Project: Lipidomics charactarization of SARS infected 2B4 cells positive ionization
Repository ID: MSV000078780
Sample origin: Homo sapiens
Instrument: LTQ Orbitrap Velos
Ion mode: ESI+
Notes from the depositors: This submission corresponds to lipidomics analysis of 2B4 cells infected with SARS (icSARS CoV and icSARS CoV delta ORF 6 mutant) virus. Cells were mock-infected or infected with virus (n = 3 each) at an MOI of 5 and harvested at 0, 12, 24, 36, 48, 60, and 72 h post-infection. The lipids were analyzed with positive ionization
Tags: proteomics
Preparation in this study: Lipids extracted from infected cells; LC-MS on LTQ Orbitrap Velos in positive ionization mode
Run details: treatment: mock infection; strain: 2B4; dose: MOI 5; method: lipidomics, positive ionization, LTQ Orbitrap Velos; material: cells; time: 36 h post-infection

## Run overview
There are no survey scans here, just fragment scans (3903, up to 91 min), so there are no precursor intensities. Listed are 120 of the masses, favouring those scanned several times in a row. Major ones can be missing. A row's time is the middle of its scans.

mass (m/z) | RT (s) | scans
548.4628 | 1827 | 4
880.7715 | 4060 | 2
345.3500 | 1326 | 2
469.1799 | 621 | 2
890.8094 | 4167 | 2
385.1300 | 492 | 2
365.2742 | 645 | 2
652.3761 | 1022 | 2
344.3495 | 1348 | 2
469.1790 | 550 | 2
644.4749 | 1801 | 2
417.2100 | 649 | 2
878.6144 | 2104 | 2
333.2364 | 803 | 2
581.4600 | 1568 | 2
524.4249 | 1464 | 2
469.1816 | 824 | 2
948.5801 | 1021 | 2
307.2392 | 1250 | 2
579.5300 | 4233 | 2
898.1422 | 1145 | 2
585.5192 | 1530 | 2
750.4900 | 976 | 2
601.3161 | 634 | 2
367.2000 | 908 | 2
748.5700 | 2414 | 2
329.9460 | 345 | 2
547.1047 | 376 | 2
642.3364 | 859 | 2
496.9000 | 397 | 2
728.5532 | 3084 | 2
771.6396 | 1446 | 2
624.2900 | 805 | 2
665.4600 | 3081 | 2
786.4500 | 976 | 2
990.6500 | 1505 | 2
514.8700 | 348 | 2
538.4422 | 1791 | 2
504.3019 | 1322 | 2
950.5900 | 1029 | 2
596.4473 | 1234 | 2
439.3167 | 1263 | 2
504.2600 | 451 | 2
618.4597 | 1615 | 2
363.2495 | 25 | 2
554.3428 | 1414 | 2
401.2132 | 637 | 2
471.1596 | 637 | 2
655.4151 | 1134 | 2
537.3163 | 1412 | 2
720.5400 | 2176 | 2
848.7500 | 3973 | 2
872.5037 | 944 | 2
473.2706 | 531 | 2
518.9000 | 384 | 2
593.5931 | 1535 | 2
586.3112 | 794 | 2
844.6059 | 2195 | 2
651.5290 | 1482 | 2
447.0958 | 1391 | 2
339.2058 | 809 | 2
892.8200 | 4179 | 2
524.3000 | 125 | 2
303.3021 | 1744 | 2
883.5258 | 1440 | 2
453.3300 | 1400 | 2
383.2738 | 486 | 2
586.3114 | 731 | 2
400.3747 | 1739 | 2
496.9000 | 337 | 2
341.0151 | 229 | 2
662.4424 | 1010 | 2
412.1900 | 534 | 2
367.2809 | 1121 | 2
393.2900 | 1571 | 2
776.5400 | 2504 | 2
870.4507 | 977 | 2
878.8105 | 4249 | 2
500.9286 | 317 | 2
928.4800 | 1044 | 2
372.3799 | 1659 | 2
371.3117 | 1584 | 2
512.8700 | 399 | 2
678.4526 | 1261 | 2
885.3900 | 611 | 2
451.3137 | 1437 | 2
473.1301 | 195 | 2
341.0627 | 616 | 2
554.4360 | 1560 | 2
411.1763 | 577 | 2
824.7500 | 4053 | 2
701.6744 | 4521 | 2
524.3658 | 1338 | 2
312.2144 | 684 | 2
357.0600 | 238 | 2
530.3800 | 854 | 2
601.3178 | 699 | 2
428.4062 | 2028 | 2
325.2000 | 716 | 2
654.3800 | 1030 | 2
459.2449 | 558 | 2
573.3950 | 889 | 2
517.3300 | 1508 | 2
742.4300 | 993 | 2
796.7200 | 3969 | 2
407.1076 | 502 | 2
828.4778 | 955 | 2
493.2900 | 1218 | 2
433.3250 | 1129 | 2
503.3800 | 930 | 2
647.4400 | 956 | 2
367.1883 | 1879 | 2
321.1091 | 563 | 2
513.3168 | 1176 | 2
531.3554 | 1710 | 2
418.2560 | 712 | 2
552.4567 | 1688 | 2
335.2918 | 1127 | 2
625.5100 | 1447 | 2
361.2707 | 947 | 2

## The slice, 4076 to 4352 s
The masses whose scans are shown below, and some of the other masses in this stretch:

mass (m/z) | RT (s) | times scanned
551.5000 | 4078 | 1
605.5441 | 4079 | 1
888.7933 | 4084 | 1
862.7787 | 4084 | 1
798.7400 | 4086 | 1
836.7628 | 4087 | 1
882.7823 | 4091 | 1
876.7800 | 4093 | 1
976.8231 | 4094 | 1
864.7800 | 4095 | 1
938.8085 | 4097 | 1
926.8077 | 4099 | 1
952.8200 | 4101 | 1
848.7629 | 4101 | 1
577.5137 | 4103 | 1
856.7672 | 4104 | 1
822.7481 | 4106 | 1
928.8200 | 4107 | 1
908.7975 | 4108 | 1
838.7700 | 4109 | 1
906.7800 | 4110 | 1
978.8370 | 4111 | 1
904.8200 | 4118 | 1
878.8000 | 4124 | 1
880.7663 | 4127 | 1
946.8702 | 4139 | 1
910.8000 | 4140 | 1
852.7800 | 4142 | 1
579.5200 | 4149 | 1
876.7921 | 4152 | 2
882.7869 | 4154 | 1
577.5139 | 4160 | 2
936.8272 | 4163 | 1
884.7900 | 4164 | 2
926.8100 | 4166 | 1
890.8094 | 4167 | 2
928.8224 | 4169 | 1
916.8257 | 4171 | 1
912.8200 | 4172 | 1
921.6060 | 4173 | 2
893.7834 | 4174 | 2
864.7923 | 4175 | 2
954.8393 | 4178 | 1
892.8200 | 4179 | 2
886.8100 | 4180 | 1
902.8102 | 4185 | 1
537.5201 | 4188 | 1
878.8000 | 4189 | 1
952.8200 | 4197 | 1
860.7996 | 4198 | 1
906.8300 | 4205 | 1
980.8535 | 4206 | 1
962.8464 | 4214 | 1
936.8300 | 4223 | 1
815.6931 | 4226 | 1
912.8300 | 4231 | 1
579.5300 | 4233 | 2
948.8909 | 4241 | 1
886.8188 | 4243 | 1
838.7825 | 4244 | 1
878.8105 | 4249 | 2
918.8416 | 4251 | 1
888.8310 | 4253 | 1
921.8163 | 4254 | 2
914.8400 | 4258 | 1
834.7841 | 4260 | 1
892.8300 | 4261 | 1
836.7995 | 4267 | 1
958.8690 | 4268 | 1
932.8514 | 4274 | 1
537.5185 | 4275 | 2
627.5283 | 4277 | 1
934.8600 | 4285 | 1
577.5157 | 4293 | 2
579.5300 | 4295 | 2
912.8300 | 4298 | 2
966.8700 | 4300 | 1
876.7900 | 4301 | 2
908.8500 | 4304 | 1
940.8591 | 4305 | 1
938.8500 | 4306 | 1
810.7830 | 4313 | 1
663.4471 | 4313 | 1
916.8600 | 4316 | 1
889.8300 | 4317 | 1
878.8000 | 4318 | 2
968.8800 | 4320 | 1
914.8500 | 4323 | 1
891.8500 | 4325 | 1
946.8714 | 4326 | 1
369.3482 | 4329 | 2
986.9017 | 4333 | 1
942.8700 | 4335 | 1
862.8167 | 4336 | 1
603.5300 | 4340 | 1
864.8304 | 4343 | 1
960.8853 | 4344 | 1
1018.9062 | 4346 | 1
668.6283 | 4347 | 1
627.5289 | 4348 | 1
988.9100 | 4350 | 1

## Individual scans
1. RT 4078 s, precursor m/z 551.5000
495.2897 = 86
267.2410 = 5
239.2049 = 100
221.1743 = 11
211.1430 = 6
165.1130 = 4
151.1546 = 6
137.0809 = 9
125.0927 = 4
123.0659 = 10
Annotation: Best ion formula, uncertain: C35H67O4+. This scan alone may not settle the call.

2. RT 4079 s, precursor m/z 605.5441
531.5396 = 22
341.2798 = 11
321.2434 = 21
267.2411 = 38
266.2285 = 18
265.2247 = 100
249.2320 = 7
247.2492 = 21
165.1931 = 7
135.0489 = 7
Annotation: Best ion formula, uncertain: C39H73O4+. This scan alone may not settle the call.

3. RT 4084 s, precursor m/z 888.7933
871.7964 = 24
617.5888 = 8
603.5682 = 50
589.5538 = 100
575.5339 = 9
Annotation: Best ion formula, uncertain: C56H106NO6+. This scan alone may not settle the call.

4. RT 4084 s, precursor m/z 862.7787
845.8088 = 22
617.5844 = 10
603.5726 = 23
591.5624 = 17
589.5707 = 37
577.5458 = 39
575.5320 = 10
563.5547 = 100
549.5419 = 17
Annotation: Composition C54H104NO6+; not identified further. This scan alone may not settle the call.

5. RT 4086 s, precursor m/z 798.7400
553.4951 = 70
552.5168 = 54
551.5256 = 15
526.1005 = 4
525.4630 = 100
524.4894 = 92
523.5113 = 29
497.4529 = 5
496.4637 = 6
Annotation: Best ion formula, uncertain: C49H98NO6+. What was isolated is the M+2 isotope of that ion.

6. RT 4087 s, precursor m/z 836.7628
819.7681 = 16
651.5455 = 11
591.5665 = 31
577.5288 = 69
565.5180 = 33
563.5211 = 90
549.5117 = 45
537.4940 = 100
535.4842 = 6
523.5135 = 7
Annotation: Composition C52H102NO6+; not identified further. This scan alone may not settle the call.

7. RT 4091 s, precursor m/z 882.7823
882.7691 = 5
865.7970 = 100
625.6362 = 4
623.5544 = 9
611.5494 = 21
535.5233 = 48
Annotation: Best ion formula, uncertain: C57H104NO5+. This scan alone may not settle the call. Much of the strong signal is not assigned to this ion.

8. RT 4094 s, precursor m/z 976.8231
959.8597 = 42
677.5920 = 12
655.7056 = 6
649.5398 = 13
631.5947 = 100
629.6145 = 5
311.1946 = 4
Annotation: Best ion formula, uncertain: C63H110NO6+. This scan alone may not settle the call.

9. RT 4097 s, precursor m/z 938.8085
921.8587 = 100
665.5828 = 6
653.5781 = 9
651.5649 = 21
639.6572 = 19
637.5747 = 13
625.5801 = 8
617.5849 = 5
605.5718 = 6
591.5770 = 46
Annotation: Best ion formula, uncertain: C60H108NO6+.

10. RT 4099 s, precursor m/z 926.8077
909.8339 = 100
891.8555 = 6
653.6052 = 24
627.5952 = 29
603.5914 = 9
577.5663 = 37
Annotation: Best ion formula, uncertain: C59H108NO6+. This scan alone may not settle the call. Much of the strong signal is not assigned to this ion.

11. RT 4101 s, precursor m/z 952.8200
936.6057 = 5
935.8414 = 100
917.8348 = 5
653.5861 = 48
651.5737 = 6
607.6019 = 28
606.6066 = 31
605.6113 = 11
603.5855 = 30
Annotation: Best ion formula, uncertain: C61H110NO6+. This scan alone may not settle the call.

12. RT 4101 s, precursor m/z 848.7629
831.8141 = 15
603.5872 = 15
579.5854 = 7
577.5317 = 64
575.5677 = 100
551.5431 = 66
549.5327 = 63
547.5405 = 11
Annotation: Composition C53H102NO6+; not identified further. This scan alone may not settle the call.

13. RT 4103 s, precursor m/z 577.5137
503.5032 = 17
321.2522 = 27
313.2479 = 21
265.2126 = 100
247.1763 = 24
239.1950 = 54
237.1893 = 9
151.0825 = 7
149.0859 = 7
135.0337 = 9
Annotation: Best ion formula, uncertain: C37H69O4+. This scan alone may not settle the call.

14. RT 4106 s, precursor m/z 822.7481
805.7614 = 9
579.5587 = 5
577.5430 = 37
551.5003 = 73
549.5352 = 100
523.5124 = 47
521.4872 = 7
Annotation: Best ion formula, uncertain: C51H100NO6+.

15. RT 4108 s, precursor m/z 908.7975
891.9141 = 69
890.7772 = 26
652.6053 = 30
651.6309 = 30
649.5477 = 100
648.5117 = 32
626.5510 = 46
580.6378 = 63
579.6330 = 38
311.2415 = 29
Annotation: Best ion formula, uncertain: C59H106NO5+. This scan alone may not settle the call.

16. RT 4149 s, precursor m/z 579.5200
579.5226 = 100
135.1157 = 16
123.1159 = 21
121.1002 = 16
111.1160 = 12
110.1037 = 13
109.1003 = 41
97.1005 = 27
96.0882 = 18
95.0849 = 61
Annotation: Low-mass fragments fit 135.1157 C10H15+, 123.1159 C9H15+, 121.1002 C9H13+, 111.1160 C8H15+, 109.1003 C8H13+, 97.1005 C7H13+, 95.0849 C7H11+. Ranked ion formulas (unconfirmed): C39H67N2O+ 0.16. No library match.

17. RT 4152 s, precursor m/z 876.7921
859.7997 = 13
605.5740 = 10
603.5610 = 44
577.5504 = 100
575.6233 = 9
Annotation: C55H106NO6+; most likely C55H102O6 as [M+NH4]+. No structure assigned. This scan alone may not settle the call.
Peak formulas, by exact mass:
- 577.5504: C38H73O3+

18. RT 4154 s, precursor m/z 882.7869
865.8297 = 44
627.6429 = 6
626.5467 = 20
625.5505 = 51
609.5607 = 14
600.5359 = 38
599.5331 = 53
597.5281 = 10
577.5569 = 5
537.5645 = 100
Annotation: Best ion formula, uncertain: C57H104NO5+. This scan alone may not settle the call.

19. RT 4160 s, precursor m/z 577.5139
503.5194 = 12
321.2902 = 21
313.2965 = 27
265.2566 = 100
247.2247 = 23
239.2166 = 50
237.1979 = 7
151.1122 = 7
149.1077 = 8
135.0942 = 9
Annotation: Best ion formula, uncertain: C37H69O4+. This scan alone may not settle the call.

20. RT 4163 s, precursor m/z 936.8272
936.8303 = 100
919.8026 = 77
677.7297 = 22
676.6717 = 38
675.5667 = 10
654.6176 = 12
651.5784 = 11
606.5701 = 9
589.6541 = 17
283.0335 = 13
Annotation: Best ion formula, uncertain: C61H110NO5+. This ion alone may not settle the call.
Peak formulas, by exact mass:
- 606.5701: C43H74O+•
- 676.6717: C48H86N+
- 919.8026: C61H107O5+
- 936.8303: C61H110NO5+ (precursor)

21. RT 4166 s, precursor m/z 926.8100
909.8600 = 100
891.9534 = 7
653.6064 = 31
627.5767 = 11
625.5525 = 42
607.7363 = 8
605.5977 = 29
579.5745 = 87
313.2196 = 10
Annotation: Best ion formula, uncertain: C59H108NO6+. This scan alone may not settle the call.

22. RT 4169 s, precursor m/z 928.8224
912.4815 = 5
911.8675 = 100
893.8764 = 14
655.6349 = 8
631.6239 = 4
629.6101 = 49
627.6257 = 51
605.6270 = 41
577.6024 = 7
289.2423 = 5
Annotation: Best ion formula, uncertain: C59H110NO6+.

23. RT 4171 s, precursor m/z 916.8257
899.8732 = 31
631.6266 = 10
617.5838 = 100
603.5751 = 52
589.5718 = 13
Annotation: C58H110NO6+; most likely C58H106O6 as [M+NH4]+. No structure assigned.
Peak formulas, by exact mass:
- 617.5838: C41H77O3+

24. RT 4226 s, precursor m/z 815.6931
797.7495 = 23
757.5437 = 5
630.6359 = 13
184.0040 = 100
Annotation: Best ion formula, uncertain: C47H96N2O6P+.

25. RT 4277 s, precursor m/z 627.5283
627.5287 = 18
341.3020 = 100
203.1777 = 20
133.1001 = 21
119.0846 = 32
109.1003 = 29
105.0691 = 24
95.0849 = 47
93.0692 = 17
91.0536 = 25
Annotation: C41H71O4+; most likely C41H72O5 as [M+H-H2O]+. No structure assigned.
Peak formulas, by exact mass:
- 91.0536: C7H7+
- 93.0692: C7H9+
- 95.0849: C7H11+
- 105.0691: C8H9+
- 109.1003: C8H13+
- 119.0846: C9H11+
- 133.1001: C10H13+
- 203.1777: C15H23+
- 341.3020: C21H41O3+
- 627.5287: C41H71O4+ (precursor)

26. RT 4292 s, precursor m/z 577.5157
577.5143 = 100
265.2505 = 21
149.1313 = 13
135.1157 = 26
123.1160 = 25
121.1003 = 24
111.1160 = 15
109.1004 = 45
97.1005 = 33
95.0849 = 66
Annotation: Composition C37H69O4+; not identified further. Class: Glycerolipids.
Peak formulas, by exact mass:
- 95.0849: C7H11+
- 97.1005: C7H13+
- 109.1004: C8H13+
- 111.1160: C8H15+
- 121.1003: C9H13+
- 123.1160: C9H15+
- 135.1157: C10H15+
- 149.1313: C11H17+
- 265.2505: C18H33O+
- 577.5143: C37H69O4+ (precursor)

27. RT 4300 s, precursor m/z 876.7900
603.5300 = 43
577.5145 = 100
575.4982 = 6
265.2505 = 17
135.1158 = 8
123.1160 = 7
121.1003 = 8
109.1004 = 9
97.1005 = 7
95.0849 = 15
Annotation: triacylglycerol; TG 52:2; C55H102O6; [M+NH4]+. Sum composition; the individual chains are not resolved.
Peak formulas, by exact mass:
- 95.0849: C7H11+
- 97.1005: C7H13+
- 109.1004: C8H13+
- 121.1003: C9H13+
- 123.1160: C9H15+
- 135.1158: C10H15+
- 265.2505: C18H33O+
- 575.4982: C37H67O4+
- 577.5145: C37H69O4+
- 603.5300: C39H71O4+

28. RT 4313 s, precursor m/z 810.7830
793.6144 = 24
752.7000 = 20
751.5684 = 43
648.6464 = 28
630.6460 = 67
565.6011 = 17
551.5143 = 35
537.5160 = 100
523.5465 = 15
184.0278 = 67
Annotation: Best ion formula, uncertain: C51H104NO5+. This scan alone may not settle the call.

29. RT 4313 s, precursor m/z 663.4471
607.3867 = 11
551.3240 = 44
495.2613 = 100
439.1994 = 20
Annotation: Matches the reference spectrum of Tris(2,4-di-tert-butylphenyl)phosphate. Formula C42H63O4P, ion [M+H]+, structure CC(C)(C)c1ccc(OP(=O)(Oc2ccc(C(C)(C)C)cc2C(C)(C)C)Oc2ccc(C(C)(C)C)cc2C(C)(C)C)c(C(C)(C)C)c1. A positional isomer or stereoisomer could give the same spectrum.
Peak formulas, by exact mass:
- 439.1994: C26H32O4P+
- 495.2613: C30H40O4P+
- 551.3240: C34H48O4P+
- 607.3867: C38H56O4P+

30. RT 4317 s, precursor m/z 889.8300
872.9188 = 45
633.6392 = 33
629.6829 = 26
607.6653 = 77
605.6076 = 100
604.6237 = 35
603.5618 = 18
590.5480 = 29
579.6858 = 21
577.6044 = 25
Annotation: Best ion formula, uncertain: C57H110NO5+. What was isolated is the M+1 isotope of that ion.

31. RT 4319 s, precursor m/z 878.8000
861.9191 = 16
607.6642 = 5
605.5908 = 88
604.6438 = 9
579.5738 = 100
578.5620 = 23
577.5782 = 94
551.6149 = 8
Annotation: Composition C55H106NO6+; not identified further. What was isolated is the M+2 isotope of that ion.

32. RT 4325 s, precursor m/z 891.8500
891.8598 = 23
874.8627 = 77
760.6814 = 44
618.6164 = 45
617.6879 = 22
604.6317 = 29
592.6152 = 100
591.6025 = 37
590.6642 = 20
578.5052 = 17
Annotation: Best ion formula, uncertain: C57H112NO5+. What was isolated is the M+1 isotope of that ion.

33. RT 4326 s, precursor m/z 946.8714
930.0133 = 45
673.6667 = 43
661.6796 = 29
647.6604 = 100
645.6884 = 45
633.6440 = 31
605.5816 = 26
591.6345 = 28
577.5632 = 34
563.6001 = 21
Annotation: Best ion formula, uncertain: C60H116NO6+.

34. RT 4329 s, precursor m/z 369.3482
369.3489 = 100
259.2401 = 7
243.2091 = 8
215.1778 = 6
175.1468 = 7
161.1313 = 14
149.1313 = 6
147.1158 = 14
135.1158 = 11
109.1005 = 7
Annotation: Composition C27H45+; not identified further.
Peak formulas, by exact mass:
- 109.1005: C8H13+
- 135.1158: C10H15+
- 147.1158: C11H15+
- 149.1313: C11H17+
- 161.1313: C12H17+
- 175.1468: C13H19+
- 215.1778: C16H23+
- 243.2091: C18H27+
- 259.2401: C19H31+
- 369.3489: C27H45+ (precursor)

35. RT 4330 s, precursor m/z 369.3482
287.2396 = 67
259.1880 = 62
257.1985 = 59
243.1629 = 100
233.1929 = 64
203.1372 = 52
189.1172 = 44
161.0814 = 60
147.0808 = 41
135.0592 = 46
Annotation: Composition C27H45+; not identified further. This scan alone may not settle the call. Much of the strong signal is not assigned to this ion.

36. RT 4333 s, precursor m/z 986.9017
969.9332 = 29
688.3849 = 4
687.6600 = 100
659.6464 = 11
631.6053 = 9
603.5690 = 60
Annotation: Best ion formula, uncertain: C63H120NO6+.
Peak formulas, by exact mass:
- 687.6600: C46H87O3+

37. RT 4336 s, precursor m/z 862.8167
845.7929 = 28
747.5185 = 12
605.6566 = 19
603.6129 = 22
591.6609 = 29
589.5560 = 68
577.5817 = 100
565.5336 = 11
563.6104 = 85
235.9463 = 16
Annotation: Best ion formula, uncertain: C55H108NO5+. This scan alone may not settle the call.

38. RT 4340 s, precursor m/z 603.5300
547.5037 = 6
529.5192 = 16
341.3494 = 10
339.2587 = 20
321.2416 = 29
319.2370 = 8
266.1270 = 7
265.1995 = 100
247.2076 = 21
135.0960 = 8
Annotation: Best ion formula, uncertain: C39H71O4+.

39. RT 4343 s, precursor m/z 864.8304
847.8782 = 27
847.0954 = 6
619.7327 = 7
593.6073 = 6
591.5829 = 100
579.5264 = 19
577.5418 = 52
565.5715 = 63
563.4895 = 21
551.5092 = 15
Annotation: Best ion formula, uncertain: C55H110NO5+.

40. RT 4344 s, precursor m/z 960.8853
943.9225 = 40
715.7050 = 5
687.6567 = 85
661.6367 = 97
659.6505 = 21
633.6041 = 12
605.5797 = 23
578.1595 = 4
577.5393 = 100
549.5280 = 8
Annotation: Composition C61H118NO6+; not identified further. This scan alone may not settle the call.

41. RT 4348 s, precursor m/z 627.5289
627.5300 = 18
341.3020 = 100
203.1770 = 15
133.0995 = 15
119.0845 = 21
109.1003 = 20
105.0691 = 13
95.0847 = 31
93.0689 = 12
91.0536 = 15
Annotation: C41H71O4+; most likely C41H72O5 as [M+H-H2O]+. No structure assigned.
Peak formulas, by exact mass:
- 91.0536: C7H7+
- 93.0689: C7H9+
- 95.0847: C7H11+
- 105.0691: C8H9+
- 109.1003: C8H13+
- 119.0845: C9H11+
- 133.0995: C10H13+
- 203.1770: C15H23+
- 341.3020: C21H41O3+
- 627.5300: C41H71O4+ (precursor)

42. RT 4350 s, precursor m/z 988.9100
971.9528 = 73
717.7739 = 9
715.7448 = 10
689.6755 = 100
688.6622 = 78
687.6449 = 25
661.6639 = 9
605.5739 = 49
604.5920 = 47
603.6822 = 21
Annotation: Best ion formula, uncertain: C63H120NO6+. What was isolated is the M+2 isotope of that ion.

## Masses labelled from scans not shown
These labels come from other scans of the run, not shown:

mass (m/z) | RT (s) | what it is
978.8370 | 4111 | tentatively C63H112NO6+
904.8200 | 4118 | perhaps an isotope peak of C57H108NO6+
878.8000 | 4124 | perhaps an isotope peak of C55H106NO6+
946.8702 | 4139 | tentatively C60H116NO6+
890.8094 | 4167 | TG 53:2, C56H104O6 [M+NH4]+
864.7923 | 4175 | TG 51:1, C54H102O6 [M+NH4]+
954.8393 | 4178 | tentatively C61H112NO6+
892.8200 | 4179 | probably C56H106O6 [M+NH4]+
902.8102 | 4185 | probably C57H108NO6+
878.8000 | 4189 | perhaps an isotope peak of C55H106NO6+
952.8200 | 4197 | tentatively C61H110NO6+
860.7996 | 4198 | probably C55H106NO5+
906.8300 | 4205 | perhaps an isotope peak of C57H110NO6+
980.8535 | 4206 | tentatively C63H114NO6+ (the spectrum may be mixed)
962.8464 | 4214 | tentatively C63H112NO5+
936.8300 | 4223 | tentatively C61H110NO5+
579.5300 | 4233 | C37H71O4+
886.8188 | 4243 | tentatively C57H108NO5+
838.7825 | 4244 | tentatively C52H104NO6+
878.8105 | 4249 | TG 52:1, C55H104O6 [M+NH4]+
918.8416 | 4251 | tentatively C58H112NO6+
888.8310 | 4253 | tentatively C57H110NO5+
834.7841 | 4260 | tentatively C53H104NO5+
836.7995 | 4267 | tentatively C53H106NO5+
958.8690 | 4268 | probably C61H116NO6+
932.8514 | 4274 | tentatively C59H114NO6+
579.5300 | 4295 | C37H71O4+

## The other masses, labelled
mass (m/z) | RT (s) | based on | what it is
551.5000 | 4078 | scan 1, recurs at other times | tentatively C35H67O4+ (perhaps background, or a peak's tail)
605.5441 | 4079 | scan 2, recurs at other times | tentatively C39H73O4+ (perhaps background, or a peak's tail)
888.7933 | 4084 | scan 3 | tentatively C56H106NO6+
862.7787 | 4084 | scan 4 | probably C54H104NO6+
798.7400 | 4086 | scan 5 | perhaps an isotope peak of C49H98NO6+
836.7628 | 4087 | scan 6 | probably C52H102NO6+
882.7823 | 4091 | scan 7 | tentatively C57H104NO5+ (the spectrum may be mixed)
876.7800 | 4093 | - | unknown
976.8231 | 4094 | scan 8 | tentatively C63H110NO6+
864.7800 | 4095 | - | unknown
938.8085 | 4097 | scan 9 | tentatively C60H108NO6+
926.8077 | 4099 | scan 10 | tentatively C59H108NO6+ (the spectrum may be mixed)
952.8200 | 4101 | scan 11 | tentatively C61H110NO6+
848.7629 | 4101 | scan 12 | probably C53H102NO6+
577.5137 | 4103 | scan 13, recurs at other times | tentatively C37H69O4+ (perhaps background, or a peak's tail)
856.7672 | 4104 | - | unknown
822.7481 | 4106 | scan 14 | tentatively C51H100NO6+
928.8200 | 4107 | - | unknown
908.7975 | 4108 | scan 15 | tentatively C59H106NO5+
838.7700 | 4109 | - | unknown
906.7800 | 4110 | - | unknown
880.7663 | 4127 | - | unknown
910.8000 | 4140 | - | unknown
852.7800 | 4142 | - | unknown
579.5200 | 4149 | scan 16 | unknown
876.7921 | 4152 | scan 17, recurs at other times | probably C55H102O6 [M+NH4]+ (perhaps background, or a peak's tail)
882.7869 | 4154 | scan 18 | tentatively C57H104NO5+
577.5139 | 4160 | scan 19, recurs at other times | tentatively C37H69O4+ (perhaps background, or a peak's tail)
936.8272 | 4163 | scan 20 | tentatively C61H110NO5+
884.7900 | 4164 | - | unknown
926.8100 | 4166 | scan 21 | tentatively C59H108NO6+
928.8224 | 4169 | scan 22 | tentatively C59H110NO6+
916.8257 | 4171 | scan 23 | probably C58H106O6 [M+NH4]+
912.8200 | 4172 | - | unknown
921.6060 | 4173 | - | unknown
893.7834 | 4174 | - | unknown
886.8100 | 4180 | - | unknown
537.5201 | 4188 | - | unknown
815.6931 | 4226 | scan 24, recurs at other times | tentatively C47H96N2O6P+ (perhaps background, or a peak's tail)
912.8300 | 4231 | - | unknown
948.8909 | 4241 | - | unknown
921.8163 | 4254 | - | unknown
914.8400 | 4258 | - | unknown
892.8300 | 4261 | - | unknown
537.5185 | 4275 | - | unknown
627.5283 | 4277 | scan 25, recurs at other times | probably C41H72O5 [M+H-H2O]+ (perhaps background, or a peak's tail)
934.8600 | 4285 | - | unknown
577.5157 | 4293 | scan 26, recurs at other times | C37H69O4+ (perhaps background, or a peak's tail)
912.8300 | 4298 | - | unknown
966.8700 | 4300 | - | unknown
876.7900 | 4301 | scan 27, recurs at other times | TG 52:2, C55H102O6 [M+NH4]+ (perhaps background, or a peak's tail)
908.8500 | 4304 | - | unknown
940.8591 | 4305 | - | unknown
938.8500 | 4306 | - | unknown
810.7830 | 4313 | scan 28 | tentatively C51H104NO5+
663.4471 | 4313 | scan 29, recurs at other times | putatively Tris(2,4-di-tert-butylphenyl)phosphate, C42H63O4P [M+H]+, usually a lab contaminant (perhaps background, or a peak's tail)
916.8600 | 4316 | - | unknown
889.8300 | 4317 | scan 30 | perhaps an isotope peak of C57H110NO5+
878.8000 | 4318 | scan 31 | perhaps an isotope peak of C55H106NO6+
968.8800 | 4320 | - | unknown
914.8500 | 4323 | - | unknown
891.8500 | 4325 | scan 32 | perhaps an isotope peak of C57H112NO5+
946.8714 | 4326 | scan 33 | tentatively C60H116NO6+
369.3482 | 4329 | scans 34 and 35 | C27H45+
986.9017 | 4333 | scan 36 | tentatively C63H120NO6+
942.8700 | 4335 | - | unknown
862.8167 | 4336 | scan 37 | tentatively C55H108NO5+
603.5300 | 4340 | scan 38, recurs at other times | tentatively C39H71O4+ (perhaps background, or a peak's tail)
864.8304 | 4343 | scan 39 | tentatively C55H110NO5+
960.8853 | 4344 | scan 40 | probably C61H118NO6+
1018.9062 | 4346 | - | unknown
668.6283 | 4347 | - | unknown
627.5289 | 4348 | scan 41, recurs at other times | probably C41H72O5 [M+H-H2O]+ (perhaps background, or a peak's tail)
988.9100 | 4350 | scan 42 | perhaps an isotope peak of C63H120NO6+